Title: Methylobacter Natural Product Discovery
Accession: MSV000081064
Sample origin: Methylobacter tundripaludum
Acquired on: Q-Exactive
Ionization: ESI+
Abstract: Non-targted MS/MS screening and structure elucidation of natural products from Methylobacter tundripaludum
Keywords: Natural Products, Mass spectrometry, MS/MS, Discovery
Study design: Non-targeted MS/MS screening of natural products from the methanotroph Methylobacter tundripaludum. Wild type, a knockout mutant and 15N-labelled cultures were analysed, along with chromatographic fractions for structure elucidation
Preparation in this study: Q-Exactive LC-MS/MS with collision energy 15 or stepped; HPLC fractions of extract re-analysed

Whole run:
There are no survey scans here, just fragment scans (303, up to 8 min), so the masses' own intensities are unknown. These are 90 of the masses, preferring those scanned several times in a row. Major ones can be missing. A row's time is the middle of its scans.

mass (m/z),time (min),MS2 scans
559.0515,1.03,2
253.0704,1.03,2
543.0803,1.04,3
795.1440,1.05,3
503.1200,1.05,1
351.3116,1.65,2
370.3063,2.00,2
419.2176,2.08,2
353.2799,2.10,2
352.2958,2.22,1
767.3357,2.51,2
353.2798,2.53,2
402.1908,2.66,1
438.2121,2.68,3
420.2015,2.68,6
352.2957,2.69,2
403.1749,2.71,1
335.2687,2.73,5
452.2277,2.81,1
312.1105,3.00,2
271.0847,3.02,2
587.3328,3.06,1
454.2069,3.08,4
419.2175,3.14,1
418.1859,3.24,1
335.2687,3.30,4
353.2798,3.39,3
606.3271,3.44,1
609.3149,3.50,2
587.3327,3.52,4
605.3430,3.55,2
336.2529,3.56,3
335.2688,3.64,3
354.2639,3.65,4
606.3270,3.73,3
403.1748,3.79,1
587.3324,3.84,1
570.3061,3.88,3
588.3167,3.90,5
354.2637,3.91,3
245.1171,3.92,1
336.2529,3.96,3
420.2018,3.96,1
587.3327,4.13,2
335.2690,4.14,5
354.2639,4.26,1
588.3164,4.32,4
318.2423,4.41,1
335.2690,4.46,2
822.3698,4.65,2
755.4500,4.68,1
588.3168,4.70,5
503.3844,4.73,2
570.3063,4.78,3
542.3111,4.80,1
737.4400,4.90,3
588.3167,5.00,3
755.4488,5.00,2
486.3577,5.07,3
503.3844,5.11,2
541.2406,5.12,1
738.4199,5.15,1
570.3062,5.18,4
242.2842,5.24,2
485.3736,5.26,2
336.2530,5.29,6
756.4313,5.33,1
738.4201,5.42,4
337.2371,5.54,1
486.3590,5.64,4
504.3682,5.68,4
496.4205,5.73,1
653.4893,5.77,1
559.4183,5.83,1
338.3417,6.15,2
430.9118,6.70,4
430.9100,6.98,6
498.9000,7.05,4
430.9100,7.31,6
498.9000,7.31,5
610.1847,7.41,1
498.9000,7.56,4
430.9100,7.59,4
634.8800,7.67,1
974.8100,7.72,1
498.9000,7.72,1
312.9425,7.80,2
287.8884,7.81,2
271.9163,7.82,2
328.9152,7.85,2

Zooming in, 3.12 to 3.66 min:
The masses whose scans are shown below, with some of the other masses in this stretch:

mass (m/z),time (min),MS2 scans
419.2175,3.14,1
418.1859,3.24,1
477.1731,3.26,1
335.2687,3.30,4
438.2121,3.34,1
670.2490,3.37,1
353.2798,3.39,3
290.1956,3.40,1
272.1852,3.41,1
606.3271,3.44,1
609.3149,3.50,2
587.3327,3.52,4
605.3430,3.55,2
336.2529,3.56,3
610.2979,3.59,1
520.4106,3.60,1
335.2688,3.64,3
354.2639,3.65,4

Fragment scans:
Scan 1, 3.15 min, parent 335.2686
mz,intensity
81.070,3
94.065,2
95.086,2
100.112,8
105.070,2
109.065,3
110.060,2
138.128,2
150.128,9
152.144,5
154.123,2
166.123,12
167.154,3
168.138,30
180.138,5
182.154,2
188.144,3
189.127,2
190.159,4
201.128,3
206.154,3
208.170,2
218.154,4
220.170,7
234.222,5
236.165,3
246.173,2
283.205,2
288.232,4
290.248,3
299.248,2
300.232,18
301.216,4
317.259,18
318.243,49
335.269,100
Ion formula C20H35N2O2+; adduct and structure open.
Peaks: 335.269 precursor | 318.243 C20H32NO2+ loss of NH3 | 317.259 C20H33N2O+ loss of H2O | 300.232 C20H30NO+ loss of H2O + NH3 | 299.248 C20H31N2+ loss of 2 H2O | 290.248 C19H32NO+ loss of CH3NO | 288.232 C19H30NO+ loss of CH5NO | 236.165 C14H22NO2+ loss of C6H13N | 234.222 C16H28N+ loss of C4H7NO2 | 220.170 C14H22NO+ loss of C6H13NO | 218.154 C14H20NO+ loss of C6H15NO | 208.170 C13H22NO+ loss of C7H13NO | 206.154 C13H20NO+ loss of C7H15NO | 190.159 C13H20N+ loss of C7H15NO2 | 188.144 C13H18N+ loss of C7H17NO2 | 182.154 C11H20NO+ loss of C9H15NO | 180.138 C11H18NO+ loss of C9H17NO | 167.154 C10H19N2+ loss of C10H16O2 | 166.123 C10H16NO+ loss of C10H19NO | 154.123 C9H16NO+ loss of C11H19NO | 152.144 C10H18N+ loss of C10H17NO2 | 150.128 C10H16N+ loss of C10H19NO2 | 138.128 C9H16N+ loss of C11H19NO2 | 110.060 C6H8NO+ | 109.065 C7H9O+ | 100.112 C6H14N+ | 95.086 C7H11+ | 94.065 C6H8N+ | 81.070 C6H9+

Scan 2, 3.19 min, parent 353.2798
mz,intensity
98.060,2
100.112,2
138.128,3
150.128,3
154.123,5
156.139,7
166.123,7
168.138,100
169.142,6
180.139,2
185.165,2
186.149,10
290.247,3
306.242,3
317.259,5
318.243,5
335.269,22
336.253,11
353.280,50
Ion formula C20H37N2O3+; adduct and structure open.
Peaks: 353.280 precursor | 336.253 C20H34NO3+ loss of NH3 | 335.269 C20H35N2O2+ loss of H2O | 318.243 C20H32NO2+ loss of H2O + NH3 | 317.259 C20H33N2O+ loss of 2 H2O | 186.149 C10H20NO2+ loss of C10H17NO | 166.123 C10H16NO+ loss of C10H21NO2 | 156.139 C9H18NO+ loss of C11H19NO2 | 154.123 C9H16NO+ loss of C11H21NO2

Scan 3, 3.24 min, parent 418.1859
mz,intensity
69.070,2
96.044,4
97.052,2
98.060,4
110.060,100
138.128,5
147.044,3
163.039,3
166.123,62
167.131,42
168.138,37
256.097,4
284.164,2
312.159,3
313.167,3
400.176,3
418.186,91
Ion C22H28NO7+; neutral C22H27NO7, RDBE 10; structure open.
Peaks: 418.186 precursor | 256.097 C15H14NO3+ loss of C7H14O4 | 166.123 C10H16NO+ | 138.128 C9H16N+ | 110.060 C6H8NO+

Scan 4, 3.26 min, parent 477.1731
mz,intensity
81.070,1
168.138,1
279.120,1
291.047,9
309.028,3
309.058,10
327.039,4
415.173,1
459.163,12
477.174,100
Ion C22H30NaO10+, likely [M+Na]+ of C22H30O10; structure open.
Peaks: 477.174 precursor | 459.163 C22H28NaO9+ loss of H2O | 415.173 C21H28NaO7+ loss of CH2O3 | 309.058 C12H14NaO8+ loss of C10H16O2 | 291.047 C12H12NaO7+ loss of C10H18O3 | 279.120 C13H20NaO5+ loss of C9H10O5 | 81.070 C6H9+

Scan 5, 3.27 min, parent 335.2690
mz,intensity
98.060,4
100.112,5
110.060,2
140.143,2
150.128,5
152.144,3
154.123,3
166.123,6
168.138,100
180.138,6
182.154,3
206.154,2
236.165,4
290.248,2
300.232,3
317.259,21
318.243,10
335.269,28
Ion formula C20H35N2O2+; adduct and structure open.
Peaks: 335.269 precursor | 318.243 C20H32NO2+ loss of NH3 | 317.259 C20H33N2O+ loss of H2O | 180.138 C11H18NO+ loss of C9H17NO | 166.123 C10H16NO+ loss of C10H19NO | 150.128 C10H16N+ loss of C10H19NO2 | 100.112 C6H14N+

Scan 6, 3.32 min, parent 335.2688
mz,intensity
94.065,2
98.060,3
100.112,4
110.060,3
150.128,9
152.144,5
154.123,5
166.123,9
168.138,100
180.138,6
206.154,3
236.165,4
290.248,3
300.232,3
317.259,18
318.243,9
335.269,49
Ion formula C20H35N2O2+; adduct and structure open.
Peaks: 335.269 precursor | 318.243 C20H32NO2+ loss of NH3 | 317.259 C20H33N2O+ loss of H2O | 180.138 C11H18NO+ loss of C9H17NO | 166.123 C10H16NO+ loss of C10H19NO | 154.123 C9H16NO+ loss of C11H19NO | 152.144 C10H18N+ loss of C10H17NO2 | 150.128 C10H16N+ loss of C10H19NO2 | 100.112 C6H14N+

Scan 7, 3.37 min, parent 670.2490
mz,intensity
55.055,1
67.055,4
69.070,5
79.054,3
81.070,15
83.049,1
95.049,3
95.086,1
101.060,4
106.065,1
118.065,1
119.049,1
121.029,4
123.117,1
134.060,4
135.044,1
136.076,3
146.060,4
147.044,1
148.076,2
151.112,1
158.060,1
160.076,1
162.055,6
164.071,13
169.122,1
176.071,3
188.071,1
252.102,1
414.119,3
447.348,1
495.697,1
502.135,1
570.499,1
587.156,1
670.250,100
Tentative formulas, best first: C34H40NO13+ 0.44. Small ions: 169.122 C10H17O2+, 151.112 C10H15O+, 136.076 C8H10NO+, 123.117 C9H15+, 118.065 C8H8N+, 106.065 C7H8N+, 101.060 C5H9O2+, 95.086 C7H11+, 95.049 C6H7O+, 83.049 C5H7O+, 81.070 C6H9+, 79.054 C6H7+, 69.070 C5H9+, 67.055 C5H7+, 55.055 C4H7+. Commonly read as 136.076 (tyrosine immonium), though other structures fit.

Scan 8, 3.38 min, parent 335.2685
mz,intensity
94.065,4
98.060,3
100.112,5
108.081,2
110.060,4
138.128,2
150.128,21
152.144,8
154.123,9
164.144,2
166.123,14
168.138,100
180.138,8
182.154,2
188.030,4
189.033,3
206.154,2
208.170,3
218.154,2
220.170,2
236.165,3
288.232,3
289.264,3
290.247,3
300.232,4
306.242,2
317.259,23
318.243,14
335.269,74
Ion formula C20H35N2O2+; adduct and structure open.
Peaks: 335.269 precursor | 318.243 C20H32NO2+ loss of NH3 | 317.259 C20H33N2O+ loss of H2O | 300.232 C20H30NO+ loss of H2O + NH3 | 180.138 C11H18NO+ loss of C9H17NO | 166.123 C10H16NO+ loss of C10H19NO | 154.123 C9H16NO+ loss of C11H19NO | 152.144 C10H18N+ loss of C10H17NO2 | 150.128 C10H16N+ loss of C10H19NO2 | 100.112 C6H14N+ | 94.065 C6H8N+

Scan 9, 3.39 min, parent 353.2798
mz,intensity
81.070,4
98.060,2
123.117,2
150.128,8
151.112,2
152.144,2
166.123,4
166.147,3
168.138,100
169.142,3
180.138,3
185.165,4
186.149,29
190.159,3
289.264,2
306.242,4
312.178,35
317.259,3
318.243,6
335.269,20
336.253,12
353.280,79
Ion formula C20H37N2O3+; adduct and structure open.
Peaks: 353.280 precursor | 336.253 C20H34NO3+ loss of NH3 | 335.269 C20H35N2O2+ loss of H2O | 318.243 C20H32NO2+ loss of H2O + NH3 | 186.149 C10H20NO2+ loss of C10H17NO | 150.128 C10H16N+

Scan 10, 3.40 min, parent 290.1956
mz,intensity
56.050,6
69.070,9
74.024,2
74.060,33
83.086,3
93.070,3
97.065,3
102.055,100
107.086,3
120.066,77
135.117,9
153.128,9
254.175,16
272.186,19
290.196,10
Ion C14H28NO5+, likely [M+H]+ of C14H27NO5; structure open. Class: Carboxylic acids and derivatives.
Chance of each structure for C14H27NO5 [M+H]+: 0.12 3-hydroxydecanoyl homoserine, CCCCCCCC(O)CC(=O)NC(CCO)C(=O)O (in silico) | 0.88 not listed
Peaks: 290.196 precursor | 272.186 C14H26NO4+ loss of H2O | 254.175 C14H24NO3+ loss of 2 H2O | 153.128 C10H17O+ loss of C4H11NO4 | 135.117 C10H15+ | 120.066 C4H10NO3+ loss of C10H18O2 | 102.055 C4H8NO2+ loss of C10H20O3 | 74.060 C3H8NO+ | 69.070 C5H9+ | 56.050 C3H6N+

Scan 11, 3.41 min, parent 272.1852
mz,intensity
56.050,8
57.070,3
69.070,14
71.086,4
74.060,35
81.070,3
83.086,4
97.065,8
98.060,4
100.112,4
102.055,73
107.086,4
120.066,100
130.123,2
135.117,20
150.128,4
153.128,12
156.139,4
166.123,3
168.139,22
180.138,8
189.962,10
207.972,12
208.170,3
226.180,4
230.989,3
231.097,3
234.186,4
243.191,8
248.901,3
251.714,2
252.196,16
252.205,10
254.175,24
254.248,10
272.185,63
Appears at about the same time as scan 10, and the two masses fit one molecule, C14H27NO5, as [M+H]+ there and [M+H-H2O]+ here. So this ion is probably C14H26NO4+.
Peaks: 272.185 precursor | 254.175 C14H24NO3+ loss of H2O | 180.138 C11H18NO+ loss of C3H8O3 | 153.128 C10H17O+ loss of C4H9NO3 | 135.117 C10H15+ loss of C4H11NO4 | 120.066 C4H10NO3+ loss of C10H16O | 107.086 C8H11+ loss of C6H15NO4 | 102.055 C4H8NO2+ loss of C10H18O2 | 98.060 C5H8NO+ loss of C9H18O3 | 97.065 C6H9O+ loss of C8H17NO3 | 83.086 C6H11+ loss of C8H15NO4 | 74.060 C3H8NO+ loss of C11H18O3 | 69.070 C5H9+ | 56.050 C3H6N+

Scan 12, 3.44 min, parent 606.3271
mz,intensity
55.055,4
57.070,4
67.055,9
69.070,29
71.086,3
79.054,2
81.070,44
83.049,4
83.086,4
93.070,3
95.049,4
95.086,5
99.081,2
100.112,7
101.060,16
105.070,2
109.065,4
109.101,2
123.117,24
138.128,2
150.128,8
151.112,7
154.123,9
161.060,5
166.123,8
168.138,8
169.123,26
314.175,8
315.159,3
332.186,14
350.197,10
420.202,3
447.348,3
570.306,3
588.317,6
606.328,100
Best ion formula, uncertain: C32H48NO10+.
Peaks: 606.328 precursor | 588.317 C32H46NO9+ loss of H2O | 570.306 C32H44NO8+ loss of 2 H2O | 420.202 C22H30NO7+ loss of C10H18O3 | 350.197 C19H28NO5+ | 332.186 C19H26NO4+ | 315.159 C19H23O4+ | 314.175 C19H24NO3+ | 169.123 C10H17O2+ | 166.123 C10H16NO+ | 161.060 C10H9O2+ | 154.123 C9H16NO+ | 151.112 C10H15O+ | 150.128 C10H16N+ | 138.128 C9H16N+ | 123.117 C9H15+ | 109.101 C8H13+ | 109.065 C7H9O+ | 105.070 C8H9+ | 101.060 C5H9O2+ | 100.112 C6H14N+ | 99.081 C6H11O+ | 95.086 C7H11+ | 95.049 C6H7O+ | 93.070 C7H9+ | 83.086 C6H11+ | 83.049 C5H7O+ | 81.070 C6H9+ | 79.054 C6H7+ | 71.086 C5H11+ | 69.070 C5H9+ | 67.055 C5H7+ | 57.070 C4H9+ | 55.055 C4H7+

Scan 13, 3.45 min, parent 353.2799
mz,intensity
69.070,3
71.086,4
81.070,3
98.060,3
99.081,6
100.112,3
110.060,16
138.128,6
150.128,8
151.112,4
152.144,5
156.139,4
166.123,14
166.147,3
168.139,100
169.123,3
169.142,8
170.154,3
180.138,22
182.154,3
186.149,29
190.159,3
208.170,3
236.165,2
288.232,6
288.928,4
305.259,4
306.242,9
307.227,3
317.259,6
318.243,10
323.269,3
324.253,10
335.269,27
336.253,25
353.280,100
Ion formula C20H37N2O3+; adduct and structure open.
Peaks: 353.280 precursor | 336.253 C20H34NO3+ loss of NH3 | 335.269 C20H35N2O2+ loss of H2O | 324.253 C19H34NO3+ loss of CH3N | 318.243 C20H32NO2+ loss of H2O + NH3 | 317.259 C20H33N2O+ loss of 2 H2O | 306.242 C19H32NO2+ loss of CH5NO | 288.232 C19H30NO+ | 186.149 C10H20NO2+ loss of C10H17NO | 180.138 C11H18NO+ loss of C9H19NO2 | 166.123 C10H16NO+ loss of C10H21NO2 | 152.144 C10H18N+ | 150.128 C10H16N+ | 138.128 C9H16N+ | 110.060 C6H8NO+ | 99.081 C6H11O+ | 71.086 C5H11+

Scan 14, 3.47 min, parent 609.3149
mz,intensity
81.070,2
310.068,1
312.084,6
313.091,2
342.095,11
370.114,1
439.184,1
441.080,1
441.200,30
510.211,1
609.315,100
Best ion formula, uncertain: C32H46N2NaO8+. Another ion of the same compound would help confirm this.
Peaks: 609.315 precursor | 510.211 C26H33NNaO8+ loss of C6H13N | 342.095 C16H17NNaO6+ | 313.091 C14H17O8+ | 312.084 C15H15NNaO5+ | 81.070 C6H9+

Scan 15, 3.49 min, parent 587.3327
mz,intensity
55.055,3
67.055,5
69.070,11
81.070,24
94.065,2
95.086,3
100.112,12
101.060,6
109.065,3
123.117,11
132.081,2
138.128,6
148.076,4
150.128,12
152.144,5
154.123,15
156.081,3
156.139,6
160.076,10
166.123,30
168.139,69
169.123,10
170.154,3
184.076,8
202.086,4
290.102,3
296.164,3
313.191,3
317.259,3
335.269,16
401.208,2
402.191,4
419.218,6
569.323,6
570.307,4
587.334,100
Best ion formula, uncertain: C32H47N2O8+.
Peaks: 587.334 precursor | 570.307 C32H44NO8+ loss of NH3 | 569.323 C32H45N2O7+ loss of H2O | 419.218 C22H31N2O6+ loss of C10H16O2 | 402.191 C22H28NO6+ loss of C10H19NO2 | 335.269 C20H35N2O2+ | 317.259 C20H33N2O+ | 313.191 C19H25N2O2+ | 296.164 C19H22NO2+ | 202.086 C12H12NO2+ | 184.076 C12H10NO+ | 169.123 C10H17O2+ | 166.123 C10H16NO+ | 160.076 C10H10NO+ | 156.139 C9H18NO+ | 156.081 C11H10N+ | 154.123 C9H16NO+ | 152.144 C10H18N+ | 150.128 C10H16N+ | 148.076 C9H10NO+ | 138.128 C9H16N+ | 123.117 C9H15+ | 101.060 C5H9O2+ | 100.112 C6H14N+ | 95.086 C7H11+ | 81.070 C6H9+ | 69.070 C5H9+ | 67.055 C5H7+

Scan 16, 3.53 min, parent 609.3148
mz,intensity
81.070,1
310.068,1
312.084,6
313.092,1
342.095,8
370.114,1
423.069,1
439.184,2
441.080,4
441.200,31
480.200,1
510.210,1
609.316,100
Best ion formula, uncertain: C32H46N2NaO8+. Another ion of the same compound would help confirm this.
Peaks: 609.316 precursor | 342.095 C16H17NNaO6+ | 312.084 C15H15NNaO5+ | 81.070 C6H9+

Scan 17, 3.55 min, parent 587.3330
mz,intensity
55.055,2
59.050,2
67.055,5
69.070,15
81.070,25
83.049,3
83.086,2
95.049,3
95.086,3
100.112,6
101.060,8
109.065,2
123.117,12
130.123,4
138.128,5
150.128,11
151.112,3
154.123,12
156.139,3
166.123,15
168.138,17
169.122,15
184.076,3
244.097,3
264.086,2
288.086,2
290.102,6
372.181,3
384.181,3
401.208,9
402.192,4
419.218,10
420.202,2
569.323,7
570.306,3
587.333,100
Best ion formula, uncertain: C32H47N2O8+.
Peaks: 587.333 precursor | 570.306 C32H44NO8+ loss of NH3 | 569.323 C32H45N2O7+ loss of H2O | 420.202 C22H30NO7+ loss of C10H17NO | 419.218 C22H31N2O6+ loss of C10H16O2 | 402.192 C22H28NO6+ loss of C10H19NO2 | 401.208 C22H29N2O5+ loss of C10H18O3 | 384.181 C22H26NO5+ | 372.181 C21H26NO5+ | 290.102 C15H16NO5+ | 288.086 C15H14NO5+ | 264.086 C13H14NO5+ | 244.097 C14H14NO3+ | 184.076 C12H10NO+ | 169.122 C10H17O2+ | 166.123 C10H16NO+ | 156.139 C9H18NO+ | 154.123 C9H16NO+ | 151.112 C10H15O+ | 150.128 C10H16N+ | 138.128 C9H16N+ | 130.123 C7H16NO+ | 123.117 C9H15+ | 109.065 C7H9O+ | 101.060 C5H9O2+ | 100.112 C6H14N+ | 95.086 C7H11+ | 95.049 C6H7O+ | 83.086 C6H11+ | 83.049 C5H7O+ | 81.070 C6H9+ | 69.070 C5H9+ | 67.055 C5H7+ | 59.050 C3H7O+ | 55.055 C4H7+

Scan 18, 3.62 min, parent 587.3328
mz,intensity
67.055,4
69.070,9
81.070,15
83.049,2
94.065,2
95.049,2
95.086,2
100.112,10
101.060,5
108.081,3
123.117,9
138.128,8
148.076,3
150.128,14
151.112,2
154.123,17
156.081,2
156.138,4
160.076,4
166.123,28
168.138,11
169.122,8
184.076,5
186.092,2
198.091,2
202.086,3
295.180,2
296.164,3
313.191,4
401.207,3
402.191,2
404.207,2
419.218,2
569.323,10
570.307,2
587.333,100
Best ion formula, uncertain: C32H47N2O8+.
Peaks: 587.333 precursor | 570.307 C32H44NO8+ loss of NH3 | 569.323 C32H45N2O7+ loss of H2O | 419.218 C22H31N2O6+ loss of C10H16O2 | 404.207 C22H30NO6+ loss of C10H17NO2 | 402.191 C22H28NO6+ loss of C10H19NO2 | 401.207 C22H29N2O5+ loss of C10H18O3 | 313.191 C19H25N2O2+ | 296.164 C19H22NO2+ | 295.180 C19H23N2O+ | 202.086 C12H12NO2+ | 198.091 C13H12NO+ | 186.092 C12H12NO+ | 184.076 C12H10NO+ | 169.122 C10H17O2+ | 166.123 C10H16NO+ | 160.076 C10H10NO+ | 156.138 C9H18NO+ | 156.081 C11H10N+ | 154.123 C9H16NO+ | 151.112 C10H15O+ | 150.128 C10H16N+ | 148.076 C9H10NO+ | 138.128 C9H16N+ | 123.117 C9H15+ | 108.081 C7H10N+ | 101.060 C5H9O2+ | 100.112 C6H14N+ | 95.086 C7H11+ | 95.049 C6H7O+ | 94.065 C6H8N+ | 83.049 C5H7O+ | 81.070 C6H9+ | 69.070 C5H9+ | 67.055 C5H7+

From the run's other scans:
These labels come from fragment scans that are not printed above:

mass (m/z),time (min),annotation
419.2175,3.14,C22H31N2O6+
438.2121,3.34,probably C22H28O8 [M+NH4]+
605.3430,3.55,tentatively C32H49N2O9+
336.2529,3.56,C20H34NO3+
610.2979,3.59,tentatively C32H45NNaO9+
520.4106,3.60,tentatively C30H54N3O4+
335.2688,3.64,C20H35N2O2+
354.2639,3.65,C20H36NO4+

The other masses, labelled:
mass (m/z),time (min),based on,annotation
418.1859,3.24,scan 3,C22H28NO7+
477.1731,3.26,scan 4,probably C22H30O10 [M+Na]+
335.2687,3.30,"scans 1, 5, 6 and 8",C20H35N2O2+
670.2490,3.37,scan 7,unlabelled
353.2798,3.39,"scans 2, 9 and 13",C20H37N2O3+
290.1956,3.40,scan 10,probably C14H27NO5 [M+H]+
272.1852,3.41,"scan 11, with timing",probably [M+H-H2O]+ of the molecule that gives 290.1956 (C14H27NO5)
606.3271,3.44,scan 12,tentatively C32H48NO10+
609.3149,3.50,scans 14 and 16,tentatively C32H46N2NaO8+
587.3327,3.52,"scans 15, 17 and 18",tentatively C32H47N2O8+

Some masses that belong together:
- At 3.40 min, 2 masses probably come from one molecule, C14H27NO5: 290.1956 [M+H]+ and 272.1852 [M+H-H2O]+.